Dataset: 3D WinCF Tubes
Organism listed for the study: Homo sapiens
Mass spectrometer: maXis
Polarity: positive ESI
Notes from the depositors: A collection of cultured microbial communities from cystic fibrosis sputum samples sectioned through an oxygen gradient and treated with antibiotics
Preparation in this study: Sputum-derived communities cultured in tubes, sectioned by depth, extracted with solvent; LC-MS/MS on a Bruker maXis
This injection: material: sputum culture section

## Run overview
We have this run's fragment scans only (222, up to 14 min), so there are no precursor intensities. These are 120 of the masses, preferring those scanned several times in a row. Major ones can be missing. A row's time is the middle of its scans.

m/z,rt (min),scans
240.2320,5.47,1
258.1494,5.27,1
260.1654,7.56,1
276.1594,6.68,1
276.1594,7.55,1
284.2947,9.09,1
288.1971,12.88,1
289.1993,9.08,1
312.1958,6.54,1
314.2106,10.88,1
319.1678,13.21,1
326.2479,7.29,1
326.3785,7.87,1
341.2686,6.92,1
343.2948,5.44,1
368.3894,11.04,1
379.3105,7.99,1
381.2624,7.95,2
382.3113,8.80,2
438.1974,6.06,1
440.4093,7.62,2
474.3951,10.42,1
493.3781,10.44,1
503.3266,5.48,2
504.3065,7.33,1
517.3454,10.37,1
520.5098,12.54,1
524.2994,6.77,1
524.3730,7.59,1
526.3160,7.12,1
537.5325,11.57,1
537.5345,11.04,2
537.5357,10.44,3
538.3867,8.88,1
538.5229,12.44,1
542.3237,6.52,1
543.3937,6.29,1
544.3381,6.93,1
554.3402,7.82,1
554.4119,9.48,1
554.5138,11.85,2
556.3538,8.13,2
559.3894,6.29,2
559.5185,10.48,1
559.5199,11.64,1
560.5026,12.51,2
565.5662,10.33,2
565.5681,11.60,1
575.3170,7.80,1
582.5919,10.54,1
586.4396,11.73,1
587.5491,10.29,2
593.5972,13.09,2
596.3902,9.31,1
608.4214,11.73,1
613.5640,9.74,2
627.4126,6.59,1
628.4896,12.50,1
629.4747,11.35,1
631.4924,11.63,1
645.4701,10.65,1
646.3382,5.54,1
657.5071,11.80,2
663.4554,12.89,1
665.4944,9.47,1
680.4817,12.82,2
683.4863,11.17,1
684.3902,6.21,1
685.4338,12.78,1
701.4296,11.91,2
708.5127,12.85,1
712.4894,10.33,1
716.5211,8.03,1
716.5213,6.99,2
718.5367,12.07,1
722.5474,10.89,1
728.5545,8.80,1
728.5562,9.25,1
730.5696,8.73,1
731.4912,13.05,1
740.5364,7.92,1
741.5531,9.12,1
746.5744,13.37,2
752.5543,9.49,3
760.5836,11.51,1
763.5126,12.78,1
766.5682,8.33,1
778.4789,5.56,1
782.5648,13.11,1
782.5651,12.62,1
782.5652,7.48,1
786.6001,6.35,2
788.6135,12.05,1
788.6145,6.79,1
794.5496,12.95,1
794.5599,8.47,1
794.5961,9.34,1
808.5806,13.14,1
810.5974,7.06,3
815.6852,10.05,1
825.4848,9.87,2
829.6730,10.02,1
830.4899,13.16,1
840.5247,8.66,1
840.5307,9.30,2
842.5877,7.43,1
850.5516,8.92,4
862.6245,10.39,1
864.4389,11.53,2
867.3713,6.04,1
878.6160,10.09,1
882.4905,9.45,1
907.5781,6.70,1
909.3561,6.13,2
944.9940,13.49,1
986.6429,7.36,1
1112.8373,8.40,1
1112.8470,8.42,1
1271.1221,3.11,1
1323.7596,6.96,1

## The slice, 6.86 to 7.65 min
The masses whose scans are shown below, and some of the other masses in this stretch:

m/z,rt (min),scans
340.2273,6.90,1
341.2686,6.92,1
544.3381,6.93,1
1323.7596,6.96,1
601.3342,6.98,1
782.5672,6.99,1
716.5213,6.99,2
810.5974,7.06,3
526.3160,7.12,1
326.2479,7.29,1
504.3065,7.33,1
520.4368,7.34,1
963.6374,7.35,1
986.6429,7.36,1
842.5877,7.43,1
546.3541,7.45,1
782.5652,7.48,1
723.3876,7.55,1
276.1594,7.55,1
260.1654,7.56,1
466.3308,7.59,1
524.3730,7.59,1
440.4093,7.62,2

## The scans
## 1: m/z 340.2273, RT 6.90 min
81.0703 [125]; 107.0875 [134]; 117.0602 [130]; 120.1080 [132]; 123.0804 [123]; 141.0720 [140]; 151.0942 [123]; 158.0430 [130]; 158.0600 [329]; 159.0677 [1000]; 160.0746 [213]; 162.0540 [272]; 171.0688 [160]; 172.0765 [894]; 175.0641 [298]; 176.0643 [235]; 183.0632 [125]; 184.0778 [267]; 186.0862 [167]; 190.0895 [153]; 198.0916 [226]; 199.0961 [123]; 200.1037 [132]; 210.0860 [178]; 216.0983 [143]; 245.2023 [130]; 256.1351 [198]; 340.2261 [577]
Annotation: Composition C22H30NO2+; not identified further.

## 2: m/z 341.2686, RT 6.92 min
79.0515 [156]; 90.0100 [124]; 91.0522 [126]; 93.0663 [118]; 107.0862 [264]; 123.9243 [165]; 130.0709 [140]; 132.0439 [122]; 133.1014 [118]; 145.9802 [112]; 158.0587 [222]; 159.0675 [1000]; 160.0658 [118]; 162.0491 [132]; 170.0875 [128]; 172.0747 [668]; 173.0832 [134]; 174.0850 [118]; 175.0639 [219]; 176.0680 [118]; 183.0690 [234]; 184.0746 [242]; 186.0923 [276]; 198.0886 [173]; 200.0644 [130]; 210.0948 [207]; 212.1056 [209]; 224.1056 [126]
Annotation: By mass alone: 133.1014 C10H13+, 107.0862 C8H11+.

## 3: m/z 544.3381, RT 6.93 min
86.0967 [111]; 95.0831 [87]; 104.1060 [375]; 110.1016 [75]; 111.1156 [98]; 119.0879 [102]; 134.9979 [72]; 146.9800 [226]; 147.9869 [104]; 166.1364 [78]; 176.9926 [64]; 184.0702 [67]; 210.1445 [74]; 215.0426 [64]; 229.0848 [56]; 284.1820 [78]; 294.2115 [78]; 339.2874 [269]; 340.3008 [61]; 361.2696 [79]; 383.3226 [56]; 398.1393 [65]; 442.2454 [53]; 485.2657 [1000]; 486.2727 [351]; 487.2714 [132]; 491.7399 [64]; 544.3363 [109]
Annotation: Tentatively the lipid LPC 20:4 (C28H50NO7P, [M+H]+). Estimated probability 0.57.
Annotated peaks: 544.3363 = precursor | 485.2657 = C25H42O7P+ (C3H9N lost) | 361.2696 = C23H37O3+ (C5H14NO4P lost) | 340.3008 = C24H38N+ | 339.2874 = C21H39O3+ | 176.9926 = C5H6O5P+ | 111.1156 = C8H15+ | 104.1060 = C5H14NO+ | 86.0967 = C5H12N+

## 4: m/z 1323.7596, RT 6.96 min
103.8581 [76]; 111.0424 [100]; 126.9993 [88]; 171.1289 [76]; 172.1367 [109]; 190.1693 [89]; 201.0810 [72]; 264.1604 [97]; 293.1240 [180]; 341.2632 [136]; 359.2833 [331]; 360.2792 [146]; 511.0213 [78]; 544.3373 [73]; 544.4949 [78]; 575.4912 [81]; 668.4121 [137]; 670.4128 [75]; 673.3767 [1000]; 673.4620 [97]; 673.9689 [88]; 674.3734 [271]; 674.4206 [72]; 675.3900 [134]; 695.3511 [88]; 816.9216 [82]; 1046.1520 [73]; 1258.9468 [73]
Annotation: Ion formula probably C64H116NaO26+. Another ion of the same compound would help confirm this. Some main peaks are unassigned, so the spectrum may be mixed.

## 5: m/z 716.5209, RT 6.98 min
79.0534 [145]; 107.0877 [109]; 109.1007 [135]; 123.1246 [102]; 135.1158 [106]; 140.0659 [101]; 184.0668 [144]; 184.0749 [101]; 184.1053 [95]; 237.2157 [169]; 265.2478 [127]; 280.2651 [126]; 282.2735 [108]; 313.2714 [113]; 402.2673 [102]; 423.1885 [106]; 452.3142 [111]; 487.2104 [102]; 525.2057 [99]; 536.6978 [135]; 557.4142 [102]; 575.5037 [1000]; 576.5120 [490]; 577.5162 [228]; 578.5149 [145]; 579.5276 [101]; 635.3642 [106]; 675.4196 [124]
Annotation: Composition C39H75NO8P+; not identified further. Estimated probability 0.99.
Annotated peaks: 576.5120 = C33H71NO4P+ (C6H4O4 lost) | 575.5037 = C37H67O4+ (C2H8NO4P lost) | 557.4142 = C28H62O8P+ (C11H13N lost) | 452.3142 = C22H47NO6P+ | 313.2714 = C19H37O3+ | 135.1158 = C10H15+ | 109.1007 = C8H13+ | 79.0534 = C6H7+

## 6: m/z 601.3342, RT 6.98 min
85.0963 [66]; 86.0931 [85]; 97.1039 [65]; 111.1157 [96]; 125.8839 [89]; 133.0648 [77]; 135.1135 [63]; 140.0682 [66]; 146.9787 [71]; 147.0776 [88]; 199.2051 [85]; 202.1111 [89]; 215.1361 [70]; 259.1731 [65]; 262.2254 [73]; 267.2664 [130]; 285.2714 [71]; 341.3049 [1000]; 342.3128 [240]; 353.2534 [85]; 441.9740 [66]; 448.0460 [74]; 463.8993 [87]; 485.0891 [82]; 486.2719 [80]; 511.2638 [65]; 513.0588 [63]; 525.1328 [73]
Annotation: Tentatively the lipid LPI 18:0 (C27H53O12P, [M+H]+). Estimated probability 0.65.
Annotated peaks: 511.2638 = C23H44O10P+ (C4H10O2 lost) | 353.2534 = C17H37O7+ | 341.3049 = C21H41O3+ | 267.2664 = C18H35O+ | 199.2051 = C13H27O+ | 133.0648 = C9H9O+ | 111.1157 = C8H15+

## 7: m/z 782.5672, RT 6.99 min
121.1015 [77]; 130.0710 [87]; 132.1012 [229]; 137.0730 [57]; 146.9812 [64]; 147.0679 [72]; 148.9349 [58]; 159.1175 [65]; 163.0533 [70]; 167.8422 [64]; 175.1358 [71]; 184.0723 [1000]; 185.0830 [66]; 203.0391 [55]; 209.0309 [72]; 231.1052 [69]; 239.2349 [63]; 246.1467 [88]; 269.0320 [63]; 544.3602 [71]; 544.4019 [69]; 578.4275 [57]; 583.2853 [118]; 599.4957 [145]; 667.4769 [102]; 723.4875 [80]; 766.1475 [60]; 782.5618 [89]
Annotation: Likely the lipid PC 36:4 (C44H80NO8P, [M+H]+). Estimated probability 0.74.
Annotated peaks: 782.5618 = precursor | 723.4875 = C41H72O8P+ (C3H9N lost) | 246.1467 = C15H20NO2+ | 239.2349 = C16H31O+ | 163.0533 = C13H7+ | 159.1175 = C12H15+ | 132.1012 = C6H14NO2+ | 121.1015 = C9H13+

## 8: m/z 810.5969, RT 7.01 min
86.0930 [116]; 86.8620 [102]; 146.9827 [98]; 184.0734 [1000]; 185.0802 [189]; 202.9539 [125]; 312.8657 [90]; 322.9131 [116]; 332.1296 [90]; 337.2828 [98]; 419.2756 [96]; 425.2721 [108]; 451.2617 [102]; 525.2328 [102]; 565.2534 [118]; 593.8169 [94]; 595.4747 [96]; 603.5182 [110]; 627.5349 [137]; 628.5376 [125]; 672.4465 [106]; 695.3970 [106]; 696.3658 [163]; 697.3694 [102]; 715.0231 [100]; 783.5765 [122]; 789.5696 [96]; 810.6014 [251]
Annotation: Likely the lipid PC 38:4 (C46H84NO8P, [M+H]+). Estimated probability 0.74.
Annotated peaks: 810.6014 = precursor | 627.5349 = C41H71O4+ (C5H14NO4P lost) | 451.2617 = C25H40O5P+ | 419.2756 = C25H39O5+ | 337.2828 = C18H42O3P+ | 185.0802 = C9H13O4+ | 146.9827 = C4H4O4P+

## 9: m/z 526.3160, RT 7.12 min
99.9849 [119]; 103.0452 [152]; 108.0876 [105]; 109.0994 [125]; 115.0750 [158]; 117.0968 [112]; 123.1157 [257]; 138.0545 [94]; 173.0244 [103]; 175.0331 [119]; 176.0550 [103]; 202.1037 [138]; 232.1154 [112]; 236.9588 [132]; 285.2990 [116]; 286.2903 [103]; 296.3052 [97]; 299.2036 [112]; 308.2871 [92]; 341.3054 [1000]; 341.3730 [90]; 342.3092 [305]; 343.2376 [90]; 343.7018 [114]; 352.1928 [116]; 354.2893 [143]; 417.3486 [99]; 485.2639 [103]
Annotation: Tentatively the lipid LPS 18:0 (C24H48NO9P, [M+H]+).

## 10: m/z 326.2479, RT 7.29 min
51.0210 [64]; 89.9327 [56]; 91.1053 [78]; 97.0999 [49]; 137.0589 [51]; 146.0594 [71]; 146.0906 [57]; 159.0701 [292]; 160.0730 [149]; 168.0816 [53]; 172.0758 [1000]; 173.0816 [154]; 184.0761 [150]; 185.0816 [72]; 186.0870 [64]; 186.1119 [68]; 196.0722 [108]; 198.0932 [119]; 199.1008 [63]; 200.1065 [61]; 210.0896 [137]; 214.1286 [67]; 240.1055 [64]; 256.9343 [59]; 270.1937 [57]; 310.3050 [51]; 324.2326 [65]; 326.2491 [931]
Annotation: Composition C22H32NO+; not identified further. A better scan would help confirm this. Estimated probability 0.92.
Annotated peaks: 326.2491 = precursor | 200.1065 = C13H14NO+ (C9H18 lost) | 172.0758 = C11H10NO+ (C11H22 lost) | 168.0816 = C12H10N+ (C10H22O lost) | 146.0594 = C9H8NO+ (C13H24 lost) | 97.0999 = C7H13+
Ranked candidates for C22H31NO [M+H]+: 2-[(Z)-dodec-7-enyl]-1-methylquinolin-4-one, CCCCC=CCCCCCCc1cc(=O)c2ccccc2n1C (0.08) | 3-[(E)-dodec-1-enyl]-2-methyl-1H-quinolin-4-one, CCCCCCCCCCC=Cc1c(C)[nH]c2ccccc2c1=O (0.07) | 2-[(Z)-dodec-5-enyl]-1-methylquinolin-4-one, CCCCCCC=CCCCCc1cc(=O)c2ccccc2n1C (0.06) | 2-[(Z)-dodec-3-enyl]-1-methylquinolin-4-one, CCCCCCCCC=CCCc1cc(=O)c2ccccc2n1C (0.03) | something else (0.76)

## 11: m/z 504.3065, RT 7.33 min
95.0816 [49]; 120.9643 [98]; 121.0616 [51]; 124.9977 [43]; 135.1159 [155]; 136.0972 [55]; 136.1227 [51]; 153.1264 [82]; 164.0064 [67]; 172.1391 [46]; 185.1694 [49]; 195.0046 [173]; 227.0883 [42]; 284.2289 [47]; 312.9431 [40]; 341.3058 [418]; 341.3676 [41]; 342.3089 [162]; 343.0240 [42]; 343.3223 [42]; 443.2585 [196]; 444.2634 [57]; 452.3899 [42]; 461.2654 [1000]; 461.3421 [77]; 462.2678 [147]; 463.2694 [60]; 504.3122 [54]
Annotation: Composition C23H48NNaO7P+; not identified further. Estimated probability 0.97.
Annotated peaks: 461.2654 = C21H43NaO7P+ (C2H5N lost) | 343.3223 = C21H43O3+ (C2H5NNaO4P lost) | 341.3058 = C21H41O3+ (C2H7NNaO4P lost) | 164.0064 = C2H8NNaO4P+ | 153.1264 = C10H17O+ | 136.0972 = C5H14NO3+ | 135.1159 = C10H15+ | 121.0616 = C6H10NaO+

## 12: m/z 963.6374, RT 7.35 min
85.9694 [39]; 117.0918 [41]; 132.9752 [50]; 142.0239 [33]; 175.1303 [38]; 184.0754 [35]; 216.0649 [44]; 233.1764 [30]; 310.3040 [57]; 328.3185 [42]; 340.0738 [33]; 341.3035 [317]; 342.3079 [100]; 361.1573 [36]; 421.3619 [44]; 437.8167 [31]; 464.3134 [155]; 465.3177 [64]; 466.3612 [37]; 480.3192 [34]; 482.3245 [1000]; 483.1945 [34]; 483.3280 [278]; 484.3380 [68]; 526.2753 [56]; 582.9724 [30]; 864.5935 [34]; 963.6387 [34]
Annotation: Ion formula probably C46H97N2O14P2+. A better scan would help confirm this. Estimated probability 0.69.
Annotated peaks: 963.6387 = precursor | 421.3619 = C22H49N2O5+ | 341.3035 = C21H41O3+ | 328.3185 = C20H42NO2+ | 216.0649 = C12H10NO3+ | 132.9752 = C3HO6+ | 117.0918 = C6H13O2+

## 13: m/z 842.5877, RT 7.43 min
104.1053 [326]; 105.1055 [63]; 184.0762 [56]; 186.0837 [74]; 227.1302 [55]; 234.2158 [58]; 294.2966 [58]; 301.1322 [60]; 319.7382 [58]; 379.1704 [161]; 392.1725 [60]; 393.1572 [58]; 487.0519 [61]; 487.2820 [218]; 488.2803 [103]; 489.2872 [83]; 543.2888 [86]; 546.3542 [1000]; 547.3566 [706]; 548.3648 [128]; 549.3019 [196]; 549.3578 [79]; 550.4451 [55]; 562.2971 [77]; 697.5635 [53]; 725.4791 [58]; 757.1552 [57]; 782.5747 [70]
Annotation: Ion formula probably C46H85NO10P+. A better scan would help confirm this. Estimated probability 0.81.
Annotated peaks: 725.4791 = C40H70O9P+ (C6H15NO lost) | 550.4451 = C33H60NO5+ | 548.3648 = C28H55NO7P+ | 546.3542 = C28H53NO7P+ | 487.2820 = C25H44O7P+ | 393.1572 = C24H26O3P+ | 104.1053 = C5H14NO+

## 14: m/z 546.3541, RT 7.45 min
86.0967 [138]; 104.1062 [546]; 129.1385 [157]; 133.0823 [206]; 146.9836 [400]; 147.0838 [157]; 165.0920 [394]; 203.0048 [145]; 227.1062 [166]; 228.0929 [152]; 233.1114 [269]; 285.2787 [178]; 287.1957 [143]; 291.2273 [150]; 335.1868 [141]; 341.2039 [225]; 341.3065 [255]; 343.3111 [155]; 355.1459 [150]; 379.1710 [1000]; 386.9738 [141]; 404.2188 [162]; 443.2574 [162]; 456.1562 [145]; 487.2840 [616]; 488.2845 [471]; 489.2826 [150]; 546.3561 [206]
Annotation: Likely the lipid LPC 18:0 (C26H54NO7P, [M+Na]+). A better scan would help confirm this. Estimated probability 0.75.
Annotated peaks: 546.3561 = precursor | 404.2188 = C17H36NNaO6P+ (C9H18O lost) | 291.2273 = C17H32NaO2+ | 285.2787 = C18H37O2+ | 227.1062 = C15H15O2+ | 146.9836 = C4H4O4P+ | 104.1062 = C5H14NO+ | 86.0967 = C5H12N+

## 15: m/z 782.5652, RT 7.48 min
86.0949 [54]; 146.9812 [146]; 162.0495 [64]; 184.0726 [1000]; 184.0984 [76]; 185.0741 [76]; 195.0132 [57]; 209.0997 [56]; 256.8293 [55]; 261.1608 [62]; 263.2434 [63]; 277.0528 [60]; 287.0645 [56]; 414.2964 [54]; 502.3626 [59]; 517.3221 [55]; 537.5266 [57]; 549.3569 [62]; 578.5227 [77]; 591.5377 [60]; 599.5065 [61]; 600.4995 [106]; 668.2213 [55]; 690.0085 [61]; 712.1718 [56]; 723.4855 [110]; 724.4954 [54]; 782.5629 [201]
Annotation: Ion C44H81NO8P+, likely [M+H]+ of C44H80NO8P; structure open. Estimated probability 0.90. Class: Glycerophospholipids.
Annotated peaks: 782.5629 = precursor | 600.4995 = C38H66NO4+ (C6H15O4P lost) | 502.3626 = C27H53NO5P+ | 287.0645 = C12H16O6P+ | 86.0949 = C5H12N+

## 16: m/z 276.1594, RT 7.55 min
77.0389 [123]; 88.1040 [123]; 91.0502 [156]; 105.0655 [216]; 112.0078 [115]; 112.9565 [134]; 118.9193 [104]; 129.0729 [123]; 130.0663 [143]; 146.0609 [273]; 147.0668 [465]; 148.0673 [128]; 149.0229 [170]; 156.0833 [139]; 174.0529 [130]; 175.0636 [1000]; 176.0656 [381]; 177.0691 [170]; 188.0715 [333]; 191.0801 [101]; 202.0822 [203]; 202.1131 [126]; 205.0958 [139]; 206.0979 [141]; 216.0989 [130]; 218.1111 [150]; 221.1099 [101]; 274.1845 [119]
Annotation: Ion C16H22NO3+, likely [M+H]+ of C16H21NO3; structure open.

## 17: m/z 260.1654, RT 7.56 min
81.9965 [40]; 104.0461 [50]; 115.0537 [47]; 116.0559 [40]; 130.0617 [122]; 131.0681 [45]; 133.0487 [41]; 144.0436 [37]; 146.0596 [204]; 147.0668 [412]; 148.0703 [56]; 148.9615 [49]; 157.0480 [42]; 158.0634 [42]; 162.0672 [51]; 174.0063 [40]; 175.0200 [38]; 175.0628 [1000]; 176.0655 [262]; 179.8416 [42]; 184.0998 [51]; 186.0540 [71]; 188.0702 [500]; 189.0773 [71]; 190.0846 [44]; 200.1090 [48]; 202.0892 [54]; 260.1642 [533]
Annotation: Ion C16H22NO2+, likely [M+H]+ of C16H21NO2; structure open. Estimated probability 0.75.
Annotated peaks: 260.1642 = precursor | 190.0846 = C11H12NO2+ (C5H10 lost) | 188.0702 = C11H10NO2+ (C5H12 lost) | 146.0596 = C9H8NO+ (C7H14O lost) | 115.0537 = C9H7+ (C7H15NO2 lost)
Ranked candidates for C16H21NO2 [M+H]+: 2-heptyl-3-hydroxy-4(1H)-Quinolone, CCCCCCCc1nc2ccccc2c(O)c1O (0.18) | something else (0.82)

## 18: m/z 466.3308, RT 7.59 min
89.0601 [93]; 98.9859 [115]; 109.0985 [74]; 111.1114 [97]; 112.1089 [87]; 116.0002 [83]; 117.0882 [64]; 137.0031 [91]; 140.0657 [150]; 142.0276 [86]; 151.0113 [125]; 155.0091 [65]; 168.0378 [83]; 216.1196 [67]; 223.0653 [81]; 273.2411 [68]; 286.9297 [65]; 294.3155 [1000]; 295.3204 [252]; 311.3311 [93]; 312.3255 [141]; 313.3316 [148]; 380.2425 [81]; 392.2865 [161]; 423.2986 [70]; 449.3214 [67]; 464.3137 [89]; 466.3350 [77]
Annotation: Likely the lipid LPE O-18:1 (C23H48NO6P, [M+H]+). Estimated probability 0.73.
Annotated peaks: 312.3255 = C20H42NO+ (C3H7O5P lost) | 311.3311 = C21H43O+ (C2H6NO5P lost) | 294.3155 = C20H40N+ (C3H9O6P lost) | 273.2411 = C16H33O3+ (C7H16NO3P lost) | 155.0091 = C3H8O5P+

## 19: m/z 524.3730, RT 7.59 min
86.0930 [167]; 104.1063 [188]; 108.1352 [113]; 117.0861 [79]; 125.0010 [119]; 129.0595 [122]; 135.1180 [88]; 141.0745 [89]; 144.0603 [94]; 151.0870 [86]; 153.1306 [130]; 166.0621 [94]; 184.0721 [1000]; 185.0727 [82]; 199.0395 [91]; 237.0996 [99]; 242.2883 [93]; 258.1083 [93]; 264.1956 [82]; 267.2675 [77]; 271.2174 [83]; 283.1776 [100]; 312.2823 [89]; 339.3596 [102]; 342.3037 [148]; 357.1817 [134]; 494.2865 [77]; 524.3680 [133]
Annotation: lysophosphatidylcholine; LPC 18:0; C26H54NO7P; [M+H]+.
Annotated peaks: 524.3680 = precursor | 339.3596 = C23H47O+ (C3H8NO6P lost) | 267.2675 = C18H35O+ | 264.1956 = C16H26NO2+ | 258.1083 = C8H21NO6P+ | 166.0621 = C5H13NO3P+ | 104.1063 = C5H14NO+

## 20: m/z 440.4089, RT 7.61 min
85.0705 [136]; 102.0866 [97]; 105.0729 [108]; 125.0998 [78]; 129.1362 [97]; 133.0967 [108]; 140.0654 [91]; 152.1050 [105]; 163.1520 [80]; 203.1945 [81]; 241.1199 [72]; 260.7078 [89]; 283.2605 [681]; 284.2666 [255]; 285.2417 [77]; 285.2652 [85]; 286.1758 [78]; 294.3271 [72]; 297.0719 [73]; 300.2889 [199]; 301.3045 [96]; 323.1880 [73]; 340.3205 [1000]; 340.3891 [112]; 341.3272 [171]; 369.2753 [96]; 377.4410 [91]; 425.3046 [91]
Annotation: Ion C27H54NO3+, likely [M+H]+ of C27H53NO3; structure open. A better scan would help confirm this. Estimated probability 0.91.
Annotated peaks: 340.3205 = C21H42NO2+ (C6H12O lost) | 300.2889 = C18H38NO2+ (C9H16O lost) | 285.2417 = C17H33O3+ (C10H21N lost) | 283.2605 = C18H35O2+ (C9H19NO lost) | 152.1050 = C9H14NO+
Ranked candidates for C27H53NO3 [M+H]+: CCCCCCCCCCCCCCCC(=O)OCCN1C(C)(C)CC(O)CC1(C)C (in silico) (0.18) | something else (0.82)

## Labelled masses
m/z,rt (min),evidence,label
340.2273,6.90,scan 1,probably C22H30NO2+
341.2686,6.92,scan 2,unknown
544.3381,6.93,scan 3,"tentatively LPC 20:4, C28H50NO7P [M+H]+"
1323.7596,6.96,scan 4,tentatively C64H116NaO26+ (the spectrum may be mixed)
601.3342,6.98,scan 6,"tentatively LPI 18:0, C27H53O12P [M+H]+"
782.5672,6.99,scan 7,"likely PC 36:4, C44H80NO8P [M+H]+"
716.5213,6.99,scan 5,C39H75NO8P+
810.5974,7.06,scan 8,"likely PC 38:4, C46H84NO8P [M+H]+"
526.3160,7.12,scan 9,"tentatively LPS 18:0, C24H48NO9P [M+H]+"
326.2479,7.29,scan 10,probably C22H32NO+
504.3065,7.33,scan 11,C23H48NNaO7P+
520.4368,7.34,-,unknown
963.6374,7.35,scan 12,tentatively C46H97N2O14P2+
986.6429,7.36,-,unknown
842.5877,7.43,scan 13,tentatively C46H85NO10P+
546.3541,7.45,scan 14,"likely LPC 18:0, C26H54NO7P [M+Na]+"
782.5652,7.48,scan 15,probably C44H80NO8P [M+H]+
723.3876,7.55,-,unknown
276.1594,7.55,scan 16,probably C16H21NO3 [M+H]+
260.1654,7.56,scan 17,probably C16H21NO2 [M+H]+
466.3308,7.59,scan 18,"likely LPE O-18:1, C23H48NO6P [M+H]+"
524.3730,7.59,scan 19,"LPC 18:0, C26H54NO7P [M+H]+"
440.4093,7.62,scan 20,probably C27H53NO3 [M+H]+